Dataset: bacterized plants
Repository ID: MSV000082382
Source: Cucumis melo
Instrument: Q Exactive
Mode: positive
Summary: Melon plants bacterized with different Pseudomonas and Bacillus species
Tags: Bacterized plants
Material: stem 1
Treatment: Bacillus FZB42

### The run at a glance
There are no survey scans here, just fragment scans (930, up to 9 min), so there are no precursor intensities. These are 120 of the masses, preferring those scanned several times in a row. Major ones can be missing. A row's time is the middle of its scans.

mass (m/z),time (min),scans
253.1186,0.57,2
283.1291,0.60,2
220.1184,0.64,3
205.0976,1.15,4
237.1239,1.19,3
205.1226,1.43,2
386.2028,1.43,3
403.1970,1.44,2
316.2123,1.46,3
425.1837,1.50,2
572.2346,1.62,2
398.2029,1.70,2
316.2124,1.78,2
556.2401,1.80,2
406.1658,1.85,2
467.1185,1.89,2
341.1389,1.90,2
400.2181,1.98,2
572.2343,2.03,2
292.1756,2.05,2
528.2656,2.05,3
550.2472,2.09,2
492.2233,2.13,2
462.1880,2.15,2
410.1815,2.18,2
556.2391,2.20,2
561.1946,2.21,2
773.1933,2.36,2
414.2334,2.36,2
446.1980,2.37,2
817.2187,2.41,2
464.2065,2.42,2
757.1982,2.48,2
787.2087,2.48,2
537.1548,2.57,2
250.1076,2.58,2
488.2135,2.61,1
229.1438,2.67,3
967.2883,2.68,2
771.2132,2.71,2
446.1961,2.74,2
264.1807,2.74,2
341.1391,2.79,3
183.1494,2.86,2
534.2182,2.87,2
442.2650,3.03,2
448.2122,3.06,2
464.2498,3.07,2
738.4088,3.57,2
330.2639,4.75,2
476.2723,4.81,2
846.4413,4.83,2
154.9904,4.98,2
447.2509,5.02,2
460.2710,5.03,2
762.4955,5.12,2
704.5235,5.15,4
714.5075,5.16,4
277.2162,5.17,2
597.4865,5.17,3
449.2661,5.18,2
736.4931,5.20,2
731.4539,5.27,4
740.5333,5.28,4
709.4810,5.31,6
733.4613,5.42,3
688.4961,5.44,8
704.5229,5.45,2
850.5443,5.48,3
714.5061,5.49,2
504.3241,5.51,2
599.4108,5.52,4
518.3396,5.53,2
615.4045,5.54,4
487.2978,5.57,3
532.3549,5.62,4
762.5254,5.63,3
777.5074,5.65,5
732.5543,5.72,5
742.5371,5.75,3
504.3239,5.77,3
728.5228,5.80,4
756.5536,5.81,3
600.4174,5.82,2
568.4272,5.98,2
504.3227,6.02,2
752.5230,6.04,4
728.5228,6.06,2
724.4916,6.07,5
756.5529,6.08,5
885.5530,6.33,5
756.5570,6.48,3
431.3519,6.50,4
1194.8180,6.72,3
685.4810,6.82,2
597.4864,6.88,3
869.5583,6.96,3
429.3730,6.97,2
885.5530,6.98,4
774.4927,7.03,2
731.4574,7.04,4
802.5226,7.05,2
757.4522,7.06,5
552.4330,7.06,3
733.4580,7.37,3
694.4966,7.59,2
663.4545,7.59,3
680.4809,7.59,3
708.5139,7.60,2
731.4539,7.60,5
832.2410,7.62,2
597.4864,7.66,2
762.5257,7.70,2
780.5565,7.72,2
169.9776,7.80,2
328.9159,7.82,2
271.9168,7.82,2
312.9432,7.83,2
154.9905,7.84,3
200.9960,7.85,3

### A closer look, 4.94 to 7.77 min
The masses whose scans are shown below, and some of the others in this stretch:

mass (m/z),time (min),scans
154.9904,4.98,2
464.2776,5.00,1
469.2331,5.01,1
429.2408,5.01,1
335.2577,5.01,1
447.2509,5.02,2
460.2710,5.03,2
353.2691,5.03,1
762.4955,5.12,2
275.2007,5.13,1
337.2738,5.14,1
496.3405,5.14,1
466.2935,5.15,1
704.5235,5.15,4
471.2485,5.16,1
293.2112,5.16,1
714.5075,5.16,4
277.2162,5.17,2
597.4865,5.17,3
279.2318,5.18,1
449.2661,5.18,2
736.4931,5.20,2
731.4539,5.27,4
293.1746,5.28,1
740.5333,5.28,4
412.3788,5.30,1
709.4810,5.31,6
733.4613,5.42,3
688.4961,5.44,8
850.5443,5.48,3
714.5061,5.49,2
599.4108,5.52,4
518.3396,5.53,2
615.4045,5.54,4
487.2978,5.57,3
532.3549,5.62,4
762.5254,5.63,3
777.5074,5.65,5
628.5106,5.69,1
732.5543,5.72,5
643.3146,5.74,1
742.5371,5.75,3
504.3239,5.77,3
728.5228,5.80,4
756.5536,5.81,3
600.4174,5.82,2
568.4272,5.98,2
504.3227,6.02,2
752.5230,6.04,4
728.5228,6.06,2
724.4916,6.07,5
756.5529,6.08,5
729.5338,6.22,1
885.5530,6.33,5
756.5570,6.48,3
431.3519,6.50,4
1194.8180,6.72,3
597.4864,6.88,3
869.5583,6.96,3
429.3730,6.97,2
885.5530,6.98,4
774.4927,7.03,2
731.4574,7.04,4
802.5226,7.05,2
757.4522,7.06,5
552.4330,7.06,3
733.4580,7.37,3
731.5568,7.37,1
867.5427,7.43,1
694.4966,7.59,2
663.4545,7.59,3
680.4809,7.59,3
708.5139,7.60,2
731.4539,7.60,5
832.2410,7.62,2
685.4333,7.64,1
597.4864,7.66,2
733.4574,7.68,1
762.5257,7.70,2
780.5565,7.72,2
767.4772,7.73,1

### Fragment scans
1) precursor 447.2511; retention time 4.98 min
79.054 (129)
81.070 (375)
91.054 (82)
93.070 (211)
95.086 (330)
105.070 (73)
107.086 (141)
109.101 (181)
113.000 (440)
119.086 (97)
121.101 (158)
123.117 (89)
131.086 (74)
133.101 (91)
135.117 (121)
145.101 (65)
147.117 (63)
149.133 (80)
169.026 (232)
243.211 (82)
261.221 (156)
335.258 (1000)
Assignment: Likely formula C22H39O7P ([M+H]+, ion C22H40O7P+).
Peak assignments:
- 335.258 = C21H35O3+
- 261.221 = C18H29O+
- 243.211 = C18H27+
- 169.026 = C4H10O5P+
- 149.133 = C11H17+
- 147.117 = C11H15+
- 145.101 = C11H13+
- 135.117 = C10H15+
- 133.101 = C10H13+
- 131.086 = C10H11+
- 123.117 = C9H15+
- 121.101 = C9H13+
- 119.086 = C9H11+
- 113.000 = CH6O4P+
- 109.101 = C8H13+
- 107.086 = C8H11+
- 105.070 = C8H9+
- 95.086 = C7H11+
- 93.070 = C7H9+
- 91.054 = C7H7+
- 81.070 = C6H9+
- 79.054 = C6H7+
Chance of each structure for C22H39O7P [M+H]+:
- CCC=CCC=CCC=CCCCCCCCC(=O)OCC(O)COP(=O)(O)OC (in silico) (0.11)
- CCC=CCC=CCC=CCCCCCCCC(=O)OC(CO)COP(=O)(O)OC (in silico) (0.04)
- something else (0.85)

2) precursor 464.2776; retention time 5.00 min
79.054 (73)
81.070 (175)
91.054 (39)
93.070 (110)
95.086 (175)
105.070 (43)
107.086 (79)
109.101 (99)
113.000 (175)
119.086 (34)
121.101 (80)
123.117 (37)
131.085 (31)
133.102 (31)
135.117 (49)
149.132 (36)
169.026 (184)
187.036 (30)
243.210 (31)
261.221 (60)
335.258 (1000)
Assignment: Elutes with scan 1, and together they fit one molecule, C22H39O7P, as [M+H]+ there and [M+NH4]+ here. That would make the ion C22H43NO7P+.
Peak assignments:
- 335.258 = C21H35O3+
- 261.221 = C18H29O+
- 169.026 = C4H10O5P+
- 135.117 = C10H15+
- 121.101 = C9H13+
- 113.000 = CH6O4P+
- 109.101 = C8H13+
- 107.086 = C8H11+
- 105.070 = C8H9+
- 95.086 = C7H11+
- 93.070 = C7H9+
- 81.070 = C6H9+
- 79.054 = C6H7+
Chance of each structure for C22H39O7P [M+NH4]+:
- CCC=CCC=CCC=CCCCCCCCC(=O)OCC(O)COP(=O)(O)OC (in silico) (0.16)
- CCC=CCC=CCC=CCCCCCCCC(=O)OC(CO)COP(=O)(O)OC (in silico) (0.03)
- something else (0.81)

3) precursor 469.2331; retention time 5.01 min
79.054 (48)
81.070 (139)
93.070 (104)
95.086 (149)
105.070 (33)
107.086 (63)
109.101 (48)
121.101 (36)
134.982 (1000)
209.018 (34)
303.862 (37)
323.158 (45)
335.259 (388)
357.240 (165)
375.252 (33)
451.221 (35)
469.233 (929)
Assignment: Comes out with scan 1, and together they fit one molecule, C22H39O7P, as [M+H]+ there and [M+Na]+ here. The ion is then C22H39NaO7P+.
Peak assignments:
- 469.233 = C22H39NaO7P+ (precursor)
- 335.259 = C21H35O3+
- 134.982 = CH5NaO4P+
- 109.101 = C8H13+
- 107.086 = C8H11+
- 95.086 = C7H11+
- 93.070 = C7H9+
- 81.070 = C6H9+
- 79.054 = C6H7+

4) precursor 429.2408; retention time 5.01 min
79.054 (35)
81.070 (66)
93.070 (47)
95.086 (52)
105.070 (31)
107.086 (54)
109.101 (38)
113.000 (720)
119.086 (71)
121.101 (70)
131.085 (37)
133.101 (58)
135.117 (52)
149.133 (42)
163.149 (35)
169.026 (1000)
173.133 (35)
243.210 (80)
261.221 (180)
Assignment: Comes out with scan 1, and the two masses fit one molecule, C22H39O7P, as [M+H]+ there and [M+H-H2O]+ here. So this ion is probably C22H38O6P+.
Peak assignments:
- 261.221 = C18H29O+
- 243.210 = C18H27+
- 169.026 = C4H10O5P+
- 149.133 = C11H17+
- 135.117 = C10H15+
- 133.101 = C10H13+
- 121.101 = C9H13+
- 119.086 = C9H11+
- 113.000 = CH6O4P+
- 107.086 = C8H11+
- 95.086 = C7H11+
- 93.070 = C7H9+
- 81.070 = C6H9+

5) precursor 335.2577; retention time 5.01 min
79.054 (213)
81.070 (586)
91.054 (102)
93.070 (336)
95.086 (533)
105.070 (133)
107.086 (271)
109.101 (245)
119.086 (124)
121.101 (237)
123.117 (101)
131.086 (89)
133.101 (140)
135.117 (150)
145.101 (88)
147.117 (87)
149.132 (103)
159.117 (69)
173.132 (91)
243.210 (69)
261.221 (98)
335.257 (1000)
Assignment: Composition C21H35O3+; not identified further.
Peak assignments:
- 335.257 = C21H35O3+ (precursor)
- 261.221 = C18H29O+
- 243.210 = C18H27+
- 173.132 = C13H17+
- 159.117 = C12H15+
- 149.132 = C11H17+
- 147.117 = C11H15+
- 145.101 = C11H13+
- 135.117 = C10H15+
- 133.101 = C10H13+
- 131.086 = C10H11+
- 123.117 = C9H15+
- 121.101 = C9H13+
- 119.086 = C9H11+
- 109.101 = C8H13+
- 107.086 = C8H11+
- 105.070 = C8H9+
- 95.086 = C7H11+
- 93.070 = C7H9+
- 91.054 = C7H7+
- 81.070 = C6H9+
- 79.054 = C6H7+

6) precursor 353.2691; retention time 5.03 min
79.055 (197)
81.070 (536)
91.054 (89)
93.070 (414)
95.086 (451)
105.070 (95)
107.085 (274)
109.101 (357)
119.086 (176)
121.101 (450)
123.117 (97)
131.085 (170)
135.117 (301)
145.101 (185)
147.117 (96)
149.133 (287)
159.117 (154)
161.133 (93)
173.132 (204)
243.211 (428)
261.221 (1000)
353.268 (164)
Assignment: Composition C21H37O4+; not identified further.
Peak assignments:
- 353.268 = C21H37O4+ (precursor)
- 261.221 = C18H29O+
- 243.211 = C18H27+
- 173.132 = C13H17+
- 161.133 = C12H17+
- 159.117 = C12H15+
- 149.133 = C11H17+
- 147.117 = C11H15+
- 145.101 = C11H13+
- 135.117 = C10H15+
- 131.085 = C10H11+
- 123.117 = C9H15+
- 121.101 = C9H13+
- 119.086 = C9H11+
- 109.101 = C8H13+
- 107.085 = C8H11+
- 105.070 = C8H9+
- 95.086 = C7H11+
- 93.070 = C7H9+
- 91.054 = C7H7+
- 81.070 = C6H9+
- 79.055 = C6H7+

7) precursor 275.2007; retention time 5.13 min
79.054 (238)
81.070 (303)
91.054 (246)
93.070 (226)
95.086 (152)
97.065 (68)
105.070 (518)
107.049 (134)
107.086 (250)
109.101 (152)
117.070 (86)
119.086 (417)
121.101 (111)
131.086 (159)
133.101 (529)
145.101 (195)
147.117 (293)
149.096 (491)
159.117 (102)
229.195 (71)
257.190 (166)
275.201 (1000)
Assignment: Composition C18H27O2+; not identified further.
Peak assignments:
- 275.201 = C18H27O2+ (precursor)
- 257.190 = C18H25O+
- 229.195 = C17H25+
- 159.117 = C12H15+
- 149.096 = C10H13O+
- 147.117 = C11H15+
- 145.101 = C11H13+
- 133.101 = C10H13+
- 131.086 = C10H11+
- 121.101 = C9H13+
- 119.086 = C9H11+
- 117.070 = C9H9+
- 109.101 = C8H13+
- 107.086 = C8H11+
- 107.049 = C7H7O+
- 105.070 = C8H9+
- 97.065 = C6H9O+
- 95.086 = C7H11+
- 93.070 = C7H9+
- 91.054 = C7H7+
- 81.070 = C6H9+
- 79.054 = C6H7+

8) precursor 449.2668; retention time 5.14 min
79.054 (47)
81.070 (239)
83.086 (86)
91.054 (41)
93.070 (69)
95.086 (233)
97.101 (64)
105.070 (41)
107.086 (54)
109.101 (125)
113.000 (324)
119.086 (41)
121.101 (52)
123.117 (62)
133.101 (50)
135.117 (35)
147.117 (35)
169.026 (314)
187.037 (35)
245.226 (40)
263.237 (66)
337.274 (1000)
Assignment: Likely formula C22H41O7P ([M+H]+, ion C22H42O7P+). Class: Glycerophospholipids.
Peak assignments:
- 337.274 = C21H37O3+
- 263.237 = C18H31O+
- 245.226 = C18H29+
- 169.026 = C4H10O5P+
- 133.101 = C10H13+
- 123.117 = C9H15+
- 121.101 = C9H13+
- 119.086 = C9H11+
- 113.000 = CH6O4P+
- 109.101 = C8H13+
- 107.086 = C8H11+
- 105.070 = C8H9+
- 97.101 = C7H13+
- 95.086 = C7H11+
- 93.070 = C7H9+
- 91.054 = C7H7+
- 83.086 = C6H11+
- 81.070 = C6H9+
- 79.054 = C6H7+
Chance of each structure for C22H41O7P [M+H]+:
- CCCCCC=CCC=CCCCCCCCC(=O)OCC(O)COP(=O)(O)OC (0.44)
- CCCCCC=CCC=CCCCCCCCC(=O)OC(CO)COP(=O)(O)OC (in silico) (0.05)
- something else (0.51)

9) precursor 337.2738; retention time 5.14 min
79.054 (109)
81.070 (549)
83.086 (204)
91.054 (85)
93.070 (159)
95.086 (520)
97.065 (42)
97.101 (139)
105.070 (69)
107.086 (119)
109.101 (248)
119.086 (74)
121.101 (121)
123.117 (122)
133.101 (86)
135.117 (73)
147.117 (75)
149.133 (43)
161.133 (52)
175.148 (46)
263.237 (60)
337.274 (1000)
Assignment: Composition C21H37O3+; not identified further.
Peak assignments:
- 337.274 = C21H37O3+ (precursor)
- 263.237 = C18H31O+
- 175.148 = C13H19+
- 161.133 = C12H17+
- 149.133 = C11H17+
- 147.117 = C11H15+
- 135.117 = C10H15+
- 133.101 = C10H13+
- 123.117 = C9H15+
- 121.101 = C9H13+
- 119.086 = C9H11+
- 109.101 = C8H13+
- 107.086 = C8H11+
- 105.070 = C8H9+
- 97.101 = C7H13+
- 97.065 = C6H9O+
- 95.086 = C7H11+
- 93.070 = C7H9+
- 91.054 = C7H7+
- 83.086 = C6H11+
- 81.070 = C6H9+
- 79.054 = C6H7+

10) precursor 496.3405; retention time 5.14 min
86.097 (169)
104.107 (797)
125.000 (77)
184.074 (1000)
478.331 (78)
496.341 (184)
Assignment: Fragments are those of a lysophosphatidylcholine. Mass fits LPC 16:0, C24H50NO7P, as [M+H]+.
Peak assignments:
- 496.341 = C24H51NO7P+ (precursor)
- 478.331 = C24H49NO6P+
- 184.074 = C5H15NO4P+
- 125.000 = C2H6O4P+
- 104.107 = C5H14NO+
- 86.097 = C5H12N+

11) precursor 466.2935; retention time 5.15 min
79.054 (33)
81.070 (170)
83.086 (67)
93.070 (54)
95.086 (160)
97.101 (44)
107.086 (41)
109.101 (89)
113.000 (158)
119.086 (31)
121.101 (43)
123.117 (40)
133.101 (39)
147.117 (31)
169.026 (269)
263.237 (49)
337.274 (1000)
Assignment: Comes out with scan 8, and together they fit one molecule, C22H41O7P, as [M+H]+ there and [M+NH4]+ here. Tentatively CCCCCC=CCC=CCCCCCCCC(=O)OCC(O)COP(=O)(O)OC or a related isomer (C22H41O7P, [M+NH4]+).
Peak assignments:
- 337.274 = C21H37O3+
- 263.237 = C18H31O+
- 169.026 = C4H10O5P+
- 123.117 = C9H15+
- 121.101 = C9H13+
- 113.000 = CH6O4P+
- 109.101 = C8H13+
- 107.086 = C8H11+
- 97.101 = C7H13+
- 95.086 = C7H11+
- 93.070 = C7H9+
- 83.086 = C6H11+
- 81.070 = C6H9+

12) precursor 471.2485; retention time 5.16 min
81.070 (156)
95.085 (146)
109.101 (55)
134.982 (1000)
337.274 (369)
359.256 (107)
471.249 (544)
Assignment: Elutes with scan 11, and the two masses fit one molecule, C22H41O7P, as [M+NH4]+ there and [M+Na]+ here. That would make the ion C22H41NaO7P+.
Peak assignments:
- 471.249 = C22H41NaO7P+ (precursor)
- 359.256 = C21H36NaO3+
- 337.274 = C21H37O3+
- 134.982 = CH5NaO4P+
- 109.101 = C8H13+
- 95.085 = C7H11+
- 81.070 = C6H9+
Chance of each structure for C22H41O7P [M+Na]+:
- CCCCCC=CCC=CCCCCCCCC(=O)OCC(O)COP(=O)(O)OC (0.43)
- CCCCCC=CCC=CCCCCCCCC(=O)OC(CO)COP(=O)(O)OC (in silico) (0.06)
- something else (0.51)

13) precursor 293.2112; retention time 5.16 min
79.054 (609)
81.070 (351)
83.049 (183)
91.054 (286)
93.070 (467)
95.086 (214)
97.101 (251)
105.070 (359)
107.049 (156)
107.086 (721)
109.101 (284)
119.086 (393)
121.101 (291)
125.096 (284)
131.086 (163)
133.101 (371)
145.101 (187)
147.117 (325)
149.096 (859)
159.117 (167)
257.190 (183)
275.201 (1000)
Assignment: Composition C18H29O3+; not identified further.
Peak assignments:
- 275.201 = C18H27O2+
- 257.190 = C18H25O+
- 159.117 = C12H15+
- 149.096 = C10H13O+
- 147.117 = C11H15+
- 145.101 = C11H13+
- 133.101 = C10H13+
- 131.086 = C10H11+
- 125.096 = C8H13O+
- 121.101 = C9H13+
- 119.086 = C9H11+
- 109.101 = C8H13+
- 107.086 = C8H11+
- 107.049 = C7H7O+
- 105.070 = C8H9+
- 97.101 = C7H13+
- 95.086 = C7H11+
- 93.070 = C7H9+
- 91.054 = C7H7+
- 83.049 = C5H7O+
- 81.070 = C6H9+
- 79.054 = C6H7+

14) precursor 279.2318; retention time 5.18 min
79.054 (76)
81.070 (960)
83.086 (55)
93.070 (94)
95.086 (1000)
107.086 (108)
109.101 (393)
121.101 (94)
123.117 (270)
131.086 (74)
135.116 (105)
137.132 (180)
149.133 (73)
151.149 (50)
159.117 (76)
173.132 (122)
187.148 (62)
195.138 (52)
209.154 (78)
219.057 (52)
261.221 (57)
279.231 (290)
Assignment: C18H30O2, seen as [M+H]+: FA 18:3.
Peak assignments:
- 279.231 = C18H31O2+ (precursor)
- 261.221 = C18H29O+
- 209.154 = C13H21O2+
- 195.138 = C12H19O2+
- 151.149 = C11H19+
- 149.133 = C11H17+
- 137.132 = C10H17+
- 135.116 = C10H15+
- 131.086 = C10H11+
- 123.117 = C9H15+
- 121.101 = C9H13+
- 109.101 = C8H13+
- 107.086 = C8H11+
- 95.086 = C7H11+
- 93.070 = C7H9+
- 83.086 = C6H11+
- 81.070 = C6H9+
- 79.054 = C6H7+

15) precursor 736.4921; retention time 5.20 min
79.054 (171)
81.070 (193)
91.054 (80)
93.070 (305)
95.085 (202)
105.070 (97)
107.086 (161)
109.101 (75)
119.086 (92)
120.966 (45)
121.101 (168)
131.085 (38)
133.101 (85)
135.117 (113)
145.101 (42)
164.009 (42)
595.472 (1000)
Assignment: [M+H]+ of PE 36:6, C41H70NO8P (rule-based lipid annotation).
Peak assignments:
- 595.472 = C39H63O4+
- 145.101 = C11H13+
- 135.117 = C10H15+
- 133.101 = C10H13+
- 121.101 = C9H13+
- 119.086 = C9H11+
- 109.101 = C8H13+
- 107.086 = C8H11+
- 105.070 = C8H9+
- 95.085 = C7H11+
- 93.070 = C7H9+
- 91.054 = C7H7+
- 81.070 = C6H9+
- 79.054 = C6H7+

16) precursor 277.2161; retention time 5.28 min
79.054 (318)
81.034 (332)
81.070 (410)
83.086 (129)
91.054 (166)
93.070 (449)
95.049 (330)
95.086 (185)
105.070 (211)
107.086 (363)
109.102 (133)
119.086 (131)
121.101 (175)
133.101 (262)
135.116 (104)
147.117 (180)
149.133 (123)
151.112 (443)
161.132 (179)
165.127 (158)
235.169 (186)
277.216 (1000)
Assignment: Composition C18H29O2+; not identified further.
Peak assignments:
- 277.216 = C18H29O2+ (precursor)
- 235.169 = C15H23O2+
- 165.127 = C11H17O+
- 161.132 = C12H17+
- 151.112 = C10H15O+
- 149.133 = C11H17+
- 147.117 = C11H15+
- 135.116 = C10H15+
- 133.101 = C10H13+
- 121.101 = C9H13+
- 119.086 = C9H11+
- 109.102 = C8H13+
- 107.086 = C8H11+
- 105.070 = C8H9+
- 95.086 = C7H11+
- 95.049 = C6H7O+
- 93.070 = C7H9+
- 91.054 = C7H7+
- 83.086 = C6H11+
- 81.070 = C6H9+
- 81.034 = C5H5O+
- 79.054 = C6H7+

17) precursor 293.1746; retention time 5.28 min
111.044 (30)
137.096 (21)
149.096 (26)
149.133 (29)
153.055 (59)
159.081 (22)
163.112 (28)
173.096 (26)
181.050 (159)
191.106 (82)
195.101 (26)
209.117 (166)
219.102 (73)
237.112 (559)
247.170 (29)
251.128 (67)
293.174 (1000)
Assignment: Composition C17H25O4+; not identified further.
Peak assignments:
- 293.174 = C17H25O4+ (precursor)
- 251.128 = C14H19O4+
- 247.170 = C16H23O2+
- 237.112 = C13H17O4+
- 219.102 = C13H15O3+
- 209.117 = C12H17O3+
- 191.106 = C12H15O2+
- 181.050 = C9H9O4+
- 173.096 = C12H13O+
- 163.112 = C11H15O+
- 159.081 = C11H11O+
- 153.055 = C8H9O3+
- 149.133 = C11H17+
- 149.096 = C10H13O+
- 111.044 = C6H7O2+

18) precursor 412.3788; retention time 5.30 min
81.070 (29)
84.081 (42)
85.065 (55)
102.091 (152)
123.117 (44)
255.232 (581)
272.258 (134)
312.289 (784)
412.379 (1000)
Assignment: Likely formula C25H49NO3 ([M+H]+, ion C25H50NO3+). Class: Fatty Acyls.
Peak assignments:
- 412.379 = C25H50NO3+ (precursor)
- 312.289 = C19H38NO2+
- 272.258 = C16H34NO2+
- 255.232 = C16H31O2+
- 123.117 = C9H15+
- 102.091 = C5H12NO+
- 85.065 = C5H9O+
- 84.081 = C5H10N+
Chance of each structure for C25H49NO3 [M+H]+:
- CCCCCCCCCCCCCC(=O)OCCN1C(C)(C)CC(O)CC1(C)C (in silico) (0.18)
- something else (0.82)

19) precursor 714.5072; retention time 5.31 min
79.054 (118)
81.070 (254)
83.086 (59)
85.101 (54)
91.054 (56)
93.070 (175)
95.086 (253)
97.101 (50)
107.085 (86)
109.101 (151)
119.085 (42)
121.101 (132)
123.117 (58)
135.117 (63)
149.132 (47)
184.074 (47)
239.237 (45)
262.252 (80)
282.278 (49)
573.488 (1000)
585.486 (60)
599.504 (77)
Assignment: [M+H]+ of PE 34:3, C39H72NO8P (rule-based lipid annotation).
Peak assignments:
- 585.486 = C38H65O4+
- 573.488 = C37H65O4+
- 282.278 = C18H36NO+
- 239.237 = C16H31O+
- 149.132 = C11H17+
- 135.117 = C10H15+
- 123.117 = C9H15+
- 121.101 = C9H13+
- 119.085 = C9H11+
- 109.101 = C8H13+
- 107.085 = C8H11+
- 97.101 = C7H13+
- 95.086 = C7H11+
- 93.070 = C7H9+
- 91.054 = C7H7+
- 85.101 = C6H13+
- 83.086 = C6H11+
- 81.070 = C6H9+
- 79.054 = C6H7+

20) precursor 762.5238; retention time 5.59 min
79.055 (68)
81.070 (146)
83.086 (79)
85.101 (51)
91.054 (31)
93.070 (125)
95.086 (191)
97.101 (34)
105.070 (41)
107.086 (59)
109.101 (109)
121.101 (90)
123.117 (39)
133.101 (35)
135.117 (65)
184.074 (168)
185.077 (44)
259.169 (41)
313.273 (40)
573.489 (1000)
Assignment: Small ions: 135.117 C10H15+, 121.101 C9H13+, 109.101 C8H13+, 107.086 C8H11+, 95.086 C7H11+, 93.070 C7H9+, 85.101 C6H13+, 83.086 C6H11+, 81.070 C6H9+, 79.055 C6H7+. No formula scored well. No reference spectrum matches.

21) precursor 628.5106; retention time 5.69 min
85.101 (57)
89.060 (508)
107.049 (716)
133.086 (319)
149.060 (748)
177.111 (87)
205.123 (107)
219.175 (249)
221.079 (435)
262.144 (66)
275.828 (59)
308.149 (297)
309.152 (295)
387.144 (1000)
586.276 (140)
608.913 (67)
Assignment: Small ions: 133.086 C6H13O3+, 107.049 C7H7O+, 89.060 C4H9O2+, 85.101 C6H13+. Often a marker: 133.086 (polyethylene glycol unit), 89.060 (polyethylene glycol unit); isomers are possible. No formula scored well. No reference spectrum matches.

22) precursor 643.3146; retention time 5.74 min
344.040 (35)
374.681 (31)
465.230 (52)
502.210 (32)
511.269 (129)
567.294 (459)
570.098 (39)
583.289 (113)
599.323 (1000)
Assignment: Ion formula probably C36H43N4O7+.
Peak assignments:
- 599.323 = C35H43N4O5+
- 511.269 = C30H39O7+

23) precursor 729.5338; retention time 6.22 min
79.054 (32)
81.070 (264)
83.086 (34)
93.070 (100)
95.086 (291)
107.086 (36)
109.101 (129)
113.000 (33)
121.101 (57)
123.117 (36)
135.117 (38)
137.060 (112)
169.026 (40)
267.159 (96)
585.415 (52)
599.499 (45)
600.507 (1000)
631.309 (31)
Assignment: Small ions: 121.101 C9H13+, 109.101 C8H13+, 95.086 C7H11+, 93.070 C7H9+, 81.070 C6H9+. No formula scored well. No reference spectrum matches.

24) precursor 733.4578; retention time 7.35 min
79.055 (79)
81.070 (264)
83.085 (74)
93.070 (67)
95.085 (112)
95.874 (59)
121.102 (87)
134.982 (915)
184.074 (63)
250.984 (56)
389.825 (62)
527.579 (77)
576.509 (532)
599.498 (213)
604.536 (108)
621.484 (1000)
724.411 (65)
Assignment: Small ions: 121.102 C9H13+, 95.085 C7H11+, 93.070 C7H9+, 83.085 C6H11+, 81.070 C6H9+, 79.055 C6H7+. No formula scored well. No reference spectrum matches.

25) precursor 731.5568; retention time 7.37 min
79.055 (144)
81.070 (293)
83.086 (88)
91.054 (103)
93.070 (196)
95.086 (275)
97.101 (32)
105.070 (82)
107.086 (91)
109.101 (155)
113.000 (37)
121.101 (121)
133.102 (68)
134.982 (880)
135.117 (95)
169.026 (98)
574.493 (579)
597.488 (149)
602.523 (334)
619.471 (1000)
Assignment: Small ions: 135.117 C10H15+, 133.102 C10H13+, 121.101 C9H13+, 109.101 C8H13+, 107.086 C8H11+, 105.070 C8H9+, 95.086 C7H11+, 93.070 C7H9+, 91.054 C7H7+, 83.086 C6H11+, 81.070 C6H9+, 79.055 C6H7+. No formula scored well. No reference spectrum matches.

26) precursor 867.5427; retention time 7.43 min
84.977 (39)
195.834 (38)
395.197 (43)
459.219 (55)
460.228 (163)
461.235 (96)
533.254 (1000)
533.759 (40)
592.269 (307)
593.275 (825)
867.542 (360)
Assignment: Ion formula probably C55H71N4O5+.
Peak assignments:
- 867.542 = C55H71N4O5+ (precursor)
- 593.275 = C35H37N4O5+
- 592.269 = C35H36N4O5+•
- 533.254 = C33H33N4O3+
- 461.235 = C30H29N4O+
- 460.228 = C32H30NO2+
- 459.219 = C30H27N4O+
- 395.197 = C23H27N2O4+

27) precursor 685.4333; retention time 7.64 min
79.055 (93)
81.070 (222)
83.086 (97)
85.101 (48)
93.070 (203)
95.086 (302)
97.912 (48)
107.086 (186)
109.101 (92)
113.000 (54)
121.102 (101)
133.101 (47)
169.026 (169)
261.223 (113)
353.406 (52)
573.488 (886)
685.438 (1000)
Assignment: Ion formula probably C42H63NaO4P+. Another ion of the same compound would help confirm this.
Peak assignments:
- 685.438 = C42H63NaO4P+ (precursor)
- 133.101 = C10H13+
- 121.102 = C9H13+
- 109.101 = C8H13+
- 107.086 = C8H11+
- 95.086 = C7H11+
- 93.070 = C7H9+
- 85.101 = C6H13+
- 83.086 = C6H11+
- 81.070 = C6H9+
- 79.055 = C6H7+

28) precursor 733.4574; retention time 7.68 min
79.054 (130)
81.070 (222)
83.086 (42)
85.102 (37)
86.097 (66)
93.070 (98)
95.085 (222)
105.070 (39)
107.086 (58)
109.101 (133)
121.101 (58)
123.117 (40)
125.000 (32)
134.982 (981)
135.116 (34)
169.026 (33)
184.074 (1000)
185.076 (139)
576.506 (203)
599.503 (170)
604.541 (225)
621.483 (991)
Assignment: Small ions: 121.101 C9H13+, 109.101 C8H13+, 107.086 C8H11+, 95.085 C7H11+, 93.070 C7H9+, 86.097 C5H12N+, 81.070 C6H9+, 79.054 C6H7+. No formula scored well. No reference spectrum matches.

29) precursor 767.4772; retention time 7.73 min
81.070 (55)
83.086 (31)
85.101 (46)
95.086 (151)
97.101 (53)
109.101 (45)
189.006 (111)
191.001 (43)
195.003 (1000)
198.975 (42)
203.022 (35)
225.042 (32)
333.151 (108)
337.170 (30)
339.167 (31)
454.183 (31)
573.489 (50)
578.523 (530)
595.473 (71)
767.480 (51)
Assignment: Small ions: 97.101 C7H13+, 95.086 C7H11+, 81.070 C6H9+. No formula scored well. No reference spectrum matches.

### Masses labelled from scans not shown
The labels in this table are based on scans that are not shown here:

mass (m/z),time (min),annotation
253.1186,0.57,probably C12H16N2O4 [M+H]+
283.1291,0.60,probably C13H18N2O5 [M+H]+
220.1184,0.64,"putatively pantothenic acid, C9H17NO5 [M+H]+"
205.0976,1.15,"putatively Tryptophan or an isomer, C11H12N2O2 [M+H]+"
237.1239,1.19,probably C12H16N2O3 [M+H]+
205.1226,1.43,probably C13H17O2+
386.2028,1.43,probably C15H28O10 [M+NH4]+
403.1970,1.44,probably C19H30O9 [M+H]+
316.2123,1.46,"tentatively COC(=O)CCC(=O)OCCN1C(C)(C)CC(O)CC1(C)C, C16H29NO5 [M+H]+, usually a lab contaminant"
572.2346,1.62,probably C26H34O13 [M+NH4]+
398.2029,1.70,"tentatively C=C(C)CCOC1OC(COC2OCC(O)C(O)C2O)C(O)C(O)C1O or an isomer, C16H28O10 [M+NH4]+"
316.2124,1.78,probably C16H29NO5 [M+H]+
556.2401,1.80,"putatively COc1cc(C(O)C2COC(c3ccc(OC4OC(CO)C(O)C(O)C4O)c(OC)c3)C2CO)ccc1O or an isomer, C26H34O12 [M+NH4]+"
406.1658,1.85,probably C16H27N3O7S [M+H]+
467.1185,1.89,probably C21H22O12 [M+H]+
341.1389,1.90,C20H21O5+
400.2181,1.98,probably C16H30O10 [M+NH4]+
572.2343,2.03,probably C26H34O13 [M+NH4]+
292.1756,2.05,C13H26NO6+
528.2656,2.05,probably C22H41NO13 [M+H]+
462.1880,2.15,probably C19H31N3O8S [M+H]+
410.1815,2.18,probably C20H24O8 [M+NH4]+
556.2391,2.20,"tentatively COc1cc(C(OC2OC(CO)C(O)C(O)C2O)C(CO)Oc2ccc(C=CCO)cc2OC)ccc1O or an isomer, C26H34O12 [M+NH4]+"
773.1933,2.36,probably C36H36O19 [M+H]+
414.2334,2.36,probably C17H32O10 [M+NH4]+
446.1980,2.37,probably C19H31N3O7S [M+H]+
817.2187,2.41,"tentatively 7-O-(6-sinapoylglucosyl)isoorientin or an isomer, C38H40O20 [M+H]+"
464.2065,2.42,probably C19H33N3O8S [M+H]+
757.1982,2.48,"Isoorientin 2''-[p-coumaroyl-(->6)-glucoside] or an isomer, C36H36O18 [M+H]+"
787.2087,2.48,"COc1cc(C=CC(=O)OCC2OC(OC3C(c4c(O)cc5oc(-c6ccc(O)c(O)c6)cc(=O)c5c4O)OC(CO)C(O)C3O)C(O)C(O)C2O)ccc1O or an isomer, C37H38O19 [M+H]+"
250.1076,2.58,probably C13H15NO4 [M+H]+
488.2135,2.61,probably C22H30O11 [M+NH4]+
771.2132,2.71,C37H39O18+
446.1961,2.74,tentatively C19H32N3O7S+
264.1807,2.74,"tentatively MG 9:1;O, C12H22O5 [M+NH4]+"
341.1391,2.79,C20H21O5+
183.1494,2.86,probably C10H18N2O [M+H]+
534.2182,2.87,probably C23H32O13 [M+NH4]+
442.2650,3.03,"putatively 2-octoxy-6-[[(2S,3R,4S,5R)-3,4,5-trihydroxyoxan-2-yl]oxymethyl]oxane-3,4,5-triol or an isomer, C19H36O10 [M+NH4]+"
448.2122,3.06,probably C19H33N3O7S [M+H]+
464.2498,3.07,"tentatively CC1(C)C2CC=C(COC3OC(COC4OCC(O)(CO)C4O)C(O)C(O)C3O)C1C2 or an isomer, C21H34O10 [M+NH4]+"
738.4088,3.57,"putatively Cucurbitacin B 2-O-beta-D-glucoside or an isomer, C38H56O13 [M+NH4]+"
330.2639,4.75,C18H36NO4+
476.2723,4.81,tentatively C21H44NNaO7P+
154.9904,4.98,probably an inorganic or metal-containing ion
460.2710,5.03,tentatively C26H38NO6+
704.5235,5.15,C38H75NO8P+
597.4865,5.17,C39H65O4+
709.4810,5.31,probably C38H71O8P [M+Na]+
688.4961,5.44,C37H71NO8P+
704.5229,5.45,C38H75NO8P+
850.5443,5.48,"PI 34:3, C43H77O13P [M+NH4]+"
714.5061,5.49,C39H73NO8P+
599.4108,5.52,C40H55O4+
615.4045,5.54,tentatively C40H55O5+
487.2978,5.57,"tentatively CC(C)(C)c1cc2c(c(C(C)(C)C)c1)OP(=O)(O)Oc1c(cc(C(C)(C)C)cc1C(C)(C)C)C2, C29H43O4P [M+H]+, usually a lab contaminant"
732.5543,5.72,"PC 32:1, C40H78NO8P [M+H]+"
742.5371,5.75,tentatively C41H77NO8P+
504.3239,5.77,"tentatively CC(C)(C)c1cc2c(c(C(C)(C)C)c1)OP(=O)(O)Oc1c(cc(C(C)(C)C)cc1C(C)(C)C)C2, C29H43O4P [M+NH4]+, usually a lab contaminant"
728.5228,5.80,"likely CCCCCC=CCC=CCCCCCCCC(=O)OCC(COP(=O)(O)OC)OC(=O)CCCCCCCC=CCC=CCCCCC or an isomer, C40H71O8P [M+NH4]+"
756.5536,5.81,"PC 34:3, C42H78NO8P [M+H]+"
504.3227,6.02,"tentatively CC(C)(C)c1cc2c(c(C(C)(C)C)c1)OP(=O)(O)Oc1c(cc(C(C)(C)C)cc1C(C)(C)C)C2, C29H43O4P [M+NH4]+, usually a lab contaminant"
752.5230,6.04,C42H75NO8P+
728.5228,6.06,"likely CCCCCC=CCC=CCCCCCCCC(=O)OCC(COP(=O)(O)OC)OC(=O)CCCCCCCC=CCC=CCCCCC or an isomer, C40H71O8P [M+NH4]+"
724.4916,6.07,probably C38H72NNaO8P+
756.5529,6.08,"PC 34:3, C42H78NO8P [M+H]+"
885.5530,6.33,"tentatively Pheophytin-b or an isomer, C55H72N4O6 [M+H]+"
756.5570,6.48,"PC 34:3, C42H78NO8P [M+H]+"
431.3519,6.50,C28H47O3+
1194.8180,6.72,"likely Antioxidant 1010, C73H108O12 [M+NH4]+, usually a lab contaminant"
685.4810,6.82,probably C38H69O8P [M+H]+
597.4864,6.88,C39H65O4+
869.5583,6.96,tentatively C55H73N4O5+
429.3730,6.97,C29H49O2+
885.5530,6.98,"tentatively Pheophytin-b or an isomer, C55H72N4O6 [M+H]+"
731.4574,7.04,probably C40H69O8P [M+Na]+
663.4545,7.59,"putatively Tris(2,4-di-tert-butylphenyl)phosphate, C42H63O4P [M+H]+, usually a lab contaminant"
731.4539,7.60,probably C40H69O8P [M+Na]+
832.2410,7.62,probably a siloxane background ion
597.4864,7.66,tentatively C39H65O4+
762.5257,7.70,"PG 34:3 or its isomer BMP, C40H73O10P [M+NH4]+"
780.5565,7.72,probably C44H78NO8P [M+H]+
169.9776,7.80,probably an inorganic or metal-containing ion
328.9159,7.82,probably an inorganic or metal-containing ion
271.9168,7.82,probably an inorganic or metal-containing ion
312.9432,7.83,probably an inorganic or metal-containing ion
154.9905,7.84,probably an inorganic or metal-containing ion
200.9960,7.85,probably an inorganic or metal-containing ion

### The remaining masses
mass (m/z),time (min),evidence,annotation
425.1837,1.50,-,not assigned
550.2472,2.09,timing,probably [M+Na]+ of the molecule that gives 528.2656 (C22H41NO13)
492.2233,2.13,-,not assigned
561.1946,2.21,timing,probably [M+Na]+ of the molecule that gives 556.2391 (C26H34O12)
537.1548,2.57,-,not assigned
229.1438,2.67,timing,probably [M+H-H2O]+ of the molecule that gives 264.1807 (tentatively MG 9:1;O)
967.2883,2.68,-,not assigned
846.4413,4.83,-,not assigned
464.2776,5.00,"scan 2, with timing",probably [M+NH4]+ of the molecule that gives 447.2509 (C22H39O7P)
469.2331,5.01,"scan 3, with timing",probably [M+Na]+ of the molecule that gives 447.2509 (C22H39O7P)
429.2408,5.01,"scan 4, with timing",probably [M+H-H2O]+ of the molecule that gives 447.2509 (C22H39O7P)
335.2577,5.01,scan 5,C21H35O3+
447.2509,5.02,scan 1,probably C22H39O7P [M+H]+
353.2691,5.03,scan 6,C21H37O4+
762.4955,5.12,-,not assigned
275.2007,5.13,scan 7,C18H27O2+
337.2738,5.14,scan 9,C21H37O3+
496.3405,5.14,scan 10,"LPC 16:0, C24H50NO7P [M+H]+"
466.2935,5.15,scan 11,"tentatively CCCCCC=CCC=CCCCCCCCC(=O)OCC(O)COP(=O)(O)OC or an isomer, C22H41O7P [M+NH4]+"
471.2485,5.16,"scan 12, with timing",probably [M+Na]+ of the molecule that gives 466.2935 (tentatively CCCCCC=CCC=CCCCCCCCC(=O)OCC(O)COP(=O)(O)OC or an isomer)
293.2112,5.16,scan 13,C18H29O3+
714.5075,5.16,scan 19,"PE 34:3, C39H72NO8P [M+H]+"
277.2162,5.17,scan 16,C18H29O2+
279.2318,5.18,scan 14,"putatively FA 18:3, C18H30O2 [M+H]+"
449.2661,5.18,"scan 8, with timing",probably [M+H]+ of the molecule that gives 466.2935 (tentatively CCCCCC=CCC=CCCCCCCCC(=O)OCC(O)COP(=O)(O)OC or an isomer)
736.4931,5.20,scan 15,"PE 36:6, C41H70NO8P [M+H]+"
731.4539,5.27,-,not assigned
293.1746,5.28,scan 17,C17H25O4+
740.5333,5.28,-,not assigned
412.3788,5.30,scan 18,probably C25H49NO3 [M+H]+
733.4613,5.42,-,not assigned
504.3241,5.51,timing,"probably [M+NH4]+ of the molecule that gives 487.2978 (C29H43O4P), usually a lab contaminant"
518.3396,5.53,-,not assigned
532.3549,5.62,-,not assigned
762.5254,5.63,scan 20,not assigned
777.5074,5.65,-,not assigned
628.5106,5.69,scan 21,not assigned
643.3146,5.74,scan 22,tentatively C36H43N4O7+
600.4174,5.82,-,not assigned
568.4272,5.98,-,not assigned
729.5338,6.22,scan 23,not assigned
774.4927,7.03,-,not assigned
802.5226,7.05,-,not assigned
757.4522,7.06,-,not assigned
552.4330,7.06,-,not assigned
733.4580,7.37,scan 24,not assigned
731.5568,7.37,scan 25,not assigned
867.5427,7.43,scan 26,tentatively C55H71N4O5+
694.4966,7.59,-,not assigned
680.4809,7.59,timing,"probably [M+NH4]+ of the molecule that gives 663.4545 (putatively Tris(2,4-di-tert-butylphenyl)phosphate), usually a lab contaminant"
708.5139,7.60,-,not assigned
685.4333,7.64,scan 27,tentatively C42H63NaO4P+
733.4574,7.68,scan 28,not assigned
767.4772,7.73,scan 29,not assigned

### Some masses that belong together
- At 2.05 min, 2 masses probably come from one molecule, C22H41NO13: 528.2656 [M+H]+ and 550.2472 [M+Na]+.
- At 2.20 min, 2 masses probably come from one molecule, tentatively COc1cc(C(OC2OC(CO)C(O)C(O)C2O)C(CO)Oc2ccc(C=CCO)cc2OC)ccc1O or an isomer (C26H34O12): 556.2391 [M+NH4]+ and 561.1946 [M+Na]+.
- At 2.74 min, 2 masses probably come from one molecule, tentatively MG 9:1;O (C12H22O5): 264.1807 [M+NH4]+ and 229.1438 [M+H-H2O]+.
- At 5.02 min, 4 masses probably come from one molecule, C22H39O7P: 447.2509 [M+H]+, 469.2331 [M+Na]+, 464.2776 [M+NH4]+ and 429.2408 [M+H-H2O]+.
- At 5.15 min, 3 masses probably come from one molecule, tentatively CCCCCC=CCC=CCCCCCCCC(=O)OCC(O)COP(=O)(O)OC or an isomer (C22H41O7P): 466.2935 [M+NH4]+, 449.2661 [M+H]+ and 471.2485 [M+Na]+.
- At 5.57 min, 2 masses probably come from one molecule, tentatively CC(C)(C)c1cc2c(c(C(C)(C)C)c1)OP(=O)(O)Oc1c(cc(C(C)(C)C)cc1C(C)(C)C)C2 (C29H43O4P), usually a lab contaminant: 487.2978 [M+H]+ and 504.3241 [M+NH4]+.
- At 7.59 min, 2 masses probably come from one molecule, putatively Tris(2,4-di-tert-butylphenyl)phosphate (C42H63O4P), usually a lab contaminant: 663.4545 [M+H]+ and 680.4809 [M+NH4]+.